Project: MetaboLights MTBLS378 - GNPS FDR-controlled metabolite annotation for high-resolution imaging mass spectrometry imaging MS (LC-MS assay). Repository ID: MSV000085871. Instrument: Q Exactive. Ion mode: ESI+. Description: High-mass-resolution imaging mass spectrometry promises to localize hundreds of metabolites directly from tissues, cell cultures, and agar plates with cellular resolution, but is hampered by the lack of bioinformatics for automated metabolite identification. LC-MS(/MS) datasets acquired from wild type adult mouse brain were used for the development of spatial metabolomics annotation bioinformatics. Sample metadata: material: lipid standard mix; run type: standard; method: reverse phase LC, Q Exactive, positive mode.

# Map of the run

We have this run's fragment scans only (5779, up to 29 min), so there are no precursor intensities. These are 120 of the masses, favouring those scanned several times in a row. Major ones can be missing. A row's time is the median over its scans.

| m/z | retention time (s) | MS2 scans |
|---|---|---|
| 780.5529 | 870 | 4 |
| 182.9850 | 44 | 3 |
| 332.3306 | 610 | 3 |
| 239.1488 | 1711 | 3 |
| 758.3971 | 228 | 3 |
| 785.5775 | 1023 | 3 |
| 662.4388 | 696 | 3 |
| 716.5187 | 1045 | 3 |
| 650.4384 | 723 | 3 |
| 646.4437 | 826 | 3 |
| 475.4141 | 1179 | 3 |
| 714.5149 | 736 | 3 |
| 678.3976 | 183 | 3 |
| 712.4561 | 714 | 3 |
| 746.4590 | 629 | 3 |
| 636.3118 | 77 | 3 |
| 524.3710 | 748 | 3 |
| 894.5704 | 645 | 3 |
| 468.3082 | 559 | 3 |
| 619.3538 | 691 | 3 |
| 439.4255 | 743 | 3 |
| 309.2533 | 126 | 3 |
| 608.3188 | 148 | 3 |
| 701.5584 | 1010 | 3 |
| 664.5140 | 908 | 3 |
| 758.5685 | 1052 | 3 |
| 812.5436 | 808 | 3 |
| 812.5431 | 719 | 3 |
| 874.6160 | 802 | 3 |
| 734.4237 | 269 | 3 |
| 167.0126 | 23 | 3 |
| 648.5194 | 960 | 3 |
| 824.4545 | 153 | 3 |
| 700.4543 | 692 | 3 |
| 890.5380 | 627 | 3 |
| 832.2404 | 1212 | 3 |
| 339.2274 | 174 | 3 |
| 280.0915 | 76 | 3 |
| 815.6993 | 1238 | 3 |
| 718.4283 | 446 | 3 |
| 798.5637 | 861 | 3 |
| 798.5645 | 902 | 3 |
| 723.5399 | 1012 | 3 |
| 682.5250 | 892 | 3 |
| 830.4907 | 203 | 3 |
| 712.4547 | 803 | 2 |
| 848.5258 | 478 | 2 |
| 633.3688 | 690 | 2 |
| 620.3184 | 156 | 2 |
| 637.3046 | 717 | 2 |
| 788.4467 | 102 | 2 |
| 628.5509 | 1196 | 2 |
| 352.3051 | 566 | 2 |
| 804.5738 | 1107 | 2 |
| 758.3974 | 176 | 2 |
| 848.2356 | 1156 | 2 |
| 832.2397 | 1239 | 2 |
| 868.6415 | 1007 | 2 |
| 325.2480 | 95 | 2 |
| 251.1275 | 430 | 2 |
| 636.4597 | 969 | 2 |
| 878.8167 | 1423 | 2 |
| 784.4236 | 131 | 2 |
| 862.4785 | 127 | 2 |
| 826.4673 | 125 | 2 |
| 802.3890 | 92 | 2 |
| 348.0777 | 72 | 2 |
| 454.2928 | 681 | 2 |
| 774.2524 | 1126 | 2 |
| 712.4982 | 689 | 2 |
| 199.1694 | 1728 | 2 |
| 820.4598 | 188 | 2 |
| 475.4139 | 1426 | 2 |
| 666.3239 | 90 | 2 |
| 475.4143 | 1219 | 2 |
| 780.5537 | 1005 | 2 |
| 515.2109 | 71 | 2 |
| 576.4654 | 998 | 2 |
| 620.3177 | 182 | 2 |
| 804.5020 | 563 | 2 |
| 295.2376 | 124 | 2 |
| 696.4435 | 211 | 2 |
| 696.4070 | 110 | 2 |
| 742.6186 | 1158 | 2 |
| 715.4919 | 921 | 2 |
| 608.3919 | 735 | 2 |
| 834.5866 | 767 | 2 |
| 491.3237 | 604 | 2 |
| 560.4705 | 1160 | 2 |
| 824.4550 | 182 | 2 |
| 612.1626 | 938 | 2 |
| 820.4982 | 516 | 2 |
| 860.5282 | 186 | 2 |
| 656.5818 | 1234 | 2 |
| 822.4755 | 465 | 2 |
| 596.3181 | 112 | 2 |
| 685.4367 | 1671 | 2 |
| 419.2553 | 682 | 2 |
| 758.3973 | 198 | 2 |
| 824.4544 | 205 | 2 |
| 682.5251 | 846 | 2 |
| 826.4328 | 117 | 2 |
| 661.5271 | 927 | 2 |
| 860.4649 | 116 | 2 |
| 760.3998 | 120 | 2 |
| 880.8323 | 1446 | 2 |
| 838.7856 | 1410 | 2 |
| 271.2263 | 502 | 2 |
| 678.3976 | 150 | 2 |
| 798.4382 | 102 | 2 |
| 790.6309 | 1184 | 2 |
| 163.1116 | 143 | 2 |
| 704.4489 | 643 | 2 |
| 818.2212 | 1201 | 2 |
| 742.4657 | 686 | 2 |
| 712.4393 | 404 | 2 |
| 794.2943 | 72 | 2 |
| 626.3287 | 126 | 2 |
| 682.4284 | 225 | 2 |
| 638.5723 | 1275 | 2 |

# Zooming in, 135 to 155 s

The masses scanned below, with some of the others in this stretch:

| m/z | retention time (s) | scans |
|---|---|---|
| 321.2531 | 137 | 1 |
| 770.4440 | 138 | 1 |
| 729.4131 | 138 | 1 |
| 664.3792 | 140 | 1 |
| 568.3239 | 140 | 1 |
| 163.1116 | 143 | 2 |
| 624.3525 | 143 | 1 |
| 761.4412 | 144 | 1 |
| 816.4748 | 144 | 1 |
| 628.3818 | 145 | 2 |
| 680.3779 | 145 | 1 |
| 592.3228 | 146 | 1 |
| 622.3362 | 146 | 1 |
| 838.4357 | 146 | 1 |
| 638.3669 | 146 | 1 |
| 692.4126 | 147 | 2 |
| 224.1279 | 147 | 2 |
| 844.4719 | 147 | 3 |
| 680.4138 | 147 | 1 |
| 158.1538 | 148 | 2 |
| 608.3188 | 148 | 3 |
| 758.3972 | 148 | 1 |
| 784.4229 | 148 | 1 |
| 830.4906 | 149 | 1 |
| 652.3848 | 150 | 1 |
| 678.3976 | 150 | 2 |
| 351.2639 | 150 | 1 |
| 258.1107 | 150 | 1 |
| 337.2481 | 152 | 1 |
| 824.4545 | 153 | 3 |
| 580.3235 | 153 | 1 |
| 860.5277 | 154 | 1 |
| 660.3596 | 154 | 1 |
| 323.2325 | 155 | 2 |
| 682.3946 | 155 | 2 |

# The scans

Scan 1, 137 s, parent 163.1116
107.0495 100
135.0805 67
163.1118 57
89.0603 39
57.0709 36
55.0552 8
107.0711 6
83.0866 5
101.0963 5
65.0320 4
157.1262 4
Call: Composition C11H15O+; not identified further. Possibly formed in the source. Estimated probability 0.97.
Fragment ions:
  163.1118 C11H15O+ precursor
  135.0805 C9H11O+ (C2H4 lost)
  107.0495 C7H7O+ (C4H8 lost)
  83.0866 C6H11+ (C5H4O lost)
  57.0709 C4H9+
  55.0552 C4H7+

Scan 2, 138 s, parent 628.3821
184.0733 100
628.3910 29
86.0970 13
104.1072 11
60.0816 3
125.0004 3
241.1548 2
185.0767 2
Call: By mass alone: 104.1072 C5H14NO+, 86.0970 C5H12N+. Formula: undetermined. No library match.

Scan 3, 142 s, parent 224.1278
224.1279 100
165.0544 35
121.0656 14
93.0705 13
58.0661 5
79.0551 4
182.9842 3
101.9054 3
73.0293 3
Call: Composition C12H18NO3+; not identified further. Estimated probability 1.00.
Fragment ions:
  224.1279 C12H18NO3+ precursor
  165.0544 C9H9O3+ (C3H9N lost)
  121.0656 C8H9O+
  93.0705 C7H9+
  79.0551 C6H7+
  73.0293 C3H5O2+
  58.0661 C3H8N+

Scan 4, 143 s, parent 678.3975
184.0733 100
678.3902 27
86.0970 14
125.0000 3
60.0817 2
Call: Ion formula probably C33H61NO11P+.
Fragment ions:
  86.0970 C5H12N+

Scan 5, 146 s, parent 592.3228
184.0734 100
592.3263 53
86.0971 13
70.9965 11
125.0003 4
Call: By mass alone: 86.0971 C5H12N+. Formula candidates: C30H46N3O9+, score 0.14. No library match.

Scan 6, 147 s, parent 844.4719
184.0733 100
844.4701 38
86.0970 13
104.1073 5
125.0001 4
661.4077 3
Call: By mass alone: 104.1073 C5H14NO+, 86.0970 C5H12N+. Formula: undetermined. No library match.

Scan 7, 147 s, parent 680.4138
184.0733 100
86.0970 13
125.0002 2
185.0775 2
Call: Ion formula probably C33H63NO11P+. Estimated probability 0.58.
Fragment ions:
  86.0970 C5H12N+

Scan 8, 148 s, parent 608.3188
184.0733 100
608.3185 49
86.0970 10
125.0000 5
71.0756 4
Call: By mass alone: 86.0970 C5H12N+. Formula candidates: C28H51NO11P+, score 0.60; C33H47NNaO8+, score 0.37. If right, neutral C28H50NO11P, [M+H]+. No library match.

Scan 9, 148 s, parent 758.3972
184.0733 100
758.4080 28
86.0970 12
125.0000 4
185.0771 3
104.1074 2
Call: By mass alone: 86.0970 C5H12N+. Formula candidates: C41H57N3NaO9+, score 0.12. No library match.

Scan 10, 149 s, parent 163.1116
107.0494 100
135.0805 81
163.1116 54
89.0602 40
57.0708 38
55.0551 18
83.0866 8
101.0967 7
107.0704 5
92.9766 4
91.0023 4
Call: Composition C11H15O+; not identified further. Estimated probability 0.97.
Fragment ions:
  163.1116 C11H15O+ precursor
  135.0805 C9H11O+ (C2H4 lost)
  107.0494 C7H7O+ (C4H8 lost)
  83.0866 C6H11+ (C5H4O lost)
  57.0708 C4H9+
  55.0551 C4H7+

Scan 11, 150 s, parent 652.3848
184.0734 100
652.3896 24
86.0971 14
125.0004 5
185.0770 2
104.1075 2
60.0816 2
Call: Ion formula probably C31H59NO11P+.
Fragment ions:
  652.3896 C31H59NO11P+ precursor
  86.0971 C5H12N+

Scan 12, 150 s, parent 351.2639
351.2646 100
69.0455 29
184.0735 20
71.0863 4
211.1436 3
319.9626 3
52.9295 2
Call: By mass alone: 71.0863 C5H11+, 69.0455 C3H5N2+. Formula: undetermined. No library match.

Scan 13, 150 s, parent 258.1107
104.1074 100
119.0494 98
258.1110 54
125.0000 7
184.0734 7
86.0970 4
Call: Composition C8H21NO6P+; not identified further. Estimated probability 0.98. Class: Glycerophospholipids.
Fragment ions:
  258.1110 C8H21NO6P+ precursor
  119.0494 C8H7O+
  104.1074 C5H14NO+
  86.0970 C5H12N+

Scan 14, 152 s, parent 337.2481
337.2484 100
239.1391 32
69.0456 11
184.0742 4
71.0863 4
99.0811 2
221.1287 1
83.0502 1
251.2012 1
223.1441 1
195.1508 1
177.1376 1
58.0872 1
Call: Ion formula probably C19H33N2O3+. Estimated probability 0.58.
Fragment ions:
  337.2484 C19H33N2O3+ precursor
  239.1391 C12H19N2O3+ (C7H14 lost)
  99.0811 C6H11O+
  71.0863 C5H11+
  69.0456 C3H5N2+

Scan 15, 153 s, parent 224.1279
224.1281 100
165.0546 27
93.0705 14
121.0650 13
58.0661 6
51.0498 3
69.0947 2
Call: Composition C12H18NO3+; not identified further. Estimated probability 1.00.
Fragment ions:
  224.1281 C12H18NO3+ precursor
  165.0546 C9H9O3+ (C3H9N lost)
  121.0650 C8H9O+
  93.0705 C7H9+
  58.0661 C3H8N+

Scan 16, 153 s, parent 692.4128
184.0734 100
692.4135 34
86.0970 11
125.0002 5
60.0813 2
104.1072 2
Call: C34H63NO11P+; most likely C34H62NO11P as [M+H]+. No structure assigned. Estimated probability 0.89. Class: Glycerophospholipids.
Fragment ions:
  692.4135 C34H63NO11P+ precursor
  86.0970 C5H12N+

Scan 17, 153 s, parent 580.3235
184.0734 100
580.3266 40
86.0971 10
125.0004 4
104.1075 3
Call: A weak lead: PE 22:2;O2, C27H50NO10P, [M+H]+. Estimated probability 0.89.
Fragment ions:
  580.3266 C27H51NO10P+ precursor
  86.0971 C5H12N+

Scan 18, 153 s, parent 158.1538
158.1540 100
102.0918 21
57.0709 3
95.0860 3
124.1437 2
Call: C9H20NO+; most likely C9H19NO as [M+H]+. No structure assigned. Estimated probability 0.90.
Fragment ions:
  158.1540 C9H20NO+ precursor
  102.0918 C5H12NO+ (C4H8 lost)
  95.0860 C7H11+
  57.0709 C4H9+

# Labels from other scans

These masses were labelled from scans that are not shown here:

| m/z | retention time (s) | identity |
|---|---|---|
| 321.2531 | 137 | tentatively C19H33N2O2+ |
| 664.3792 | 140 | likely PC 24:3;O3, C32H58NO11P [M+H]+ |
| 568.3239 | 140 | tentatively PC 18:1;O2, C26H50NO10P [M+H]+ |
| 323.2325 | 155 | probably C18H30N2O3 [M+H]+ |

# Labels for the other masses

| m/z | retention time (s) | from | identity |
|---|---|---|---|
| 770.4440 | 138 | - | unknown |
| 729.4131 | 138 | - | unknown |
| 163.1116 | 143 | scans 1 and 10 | C11H15O+ |
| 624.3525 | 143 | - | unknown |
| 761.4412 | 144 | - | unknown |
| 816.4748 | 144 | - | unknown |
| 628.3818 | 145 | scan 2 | unknown |
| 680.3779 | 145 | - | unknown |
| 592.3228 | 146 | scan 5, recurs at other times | unknown (perhaps background, or a peak's tail) |
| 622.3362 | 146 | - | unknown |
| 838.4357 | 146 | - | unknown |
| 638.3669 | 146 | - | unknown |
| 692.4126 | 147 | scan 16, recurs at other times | probably C34H62NO11P [M+H]+ (perhaps background, or a peak's tail) |
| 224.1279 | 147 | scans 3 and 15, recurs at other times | C12H18NO3+ (perhaps background, or a peak's tail) |
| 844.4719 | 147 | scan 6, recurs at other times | unknown (perhaps background, or a peak's tail) |
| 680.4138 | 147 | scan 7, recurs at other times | tentatively C33H63NO11P+ (perhaps background, or a peak's tail) |
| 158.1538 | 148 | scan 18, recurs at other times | probably C9H19NO [M+H]+ (perhaps background, or a peak's tail) |
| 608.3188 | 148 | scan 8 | unknown |
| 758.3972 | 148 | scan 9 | unknown |
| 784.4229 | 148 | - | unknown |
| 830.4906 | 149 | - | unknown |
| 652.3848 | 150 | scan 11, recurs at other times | tentatively C31H59NO11P+ (perhaps background, or a peak's tail) |
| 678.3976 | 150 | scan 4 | tentatively C33H61NO11P+ |
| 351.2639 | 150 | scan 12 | unknown |
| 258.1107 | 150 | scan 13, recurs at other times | C8H21NO6P+ (perhaps background, or a peak's tail) |
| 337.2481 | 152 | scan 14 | tentatively C19H33N2O3+ |
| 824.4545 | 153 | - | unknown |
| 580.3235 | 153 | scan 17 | tentatively PE 22:2;O2, C27H50NO10P [M+H]+ |
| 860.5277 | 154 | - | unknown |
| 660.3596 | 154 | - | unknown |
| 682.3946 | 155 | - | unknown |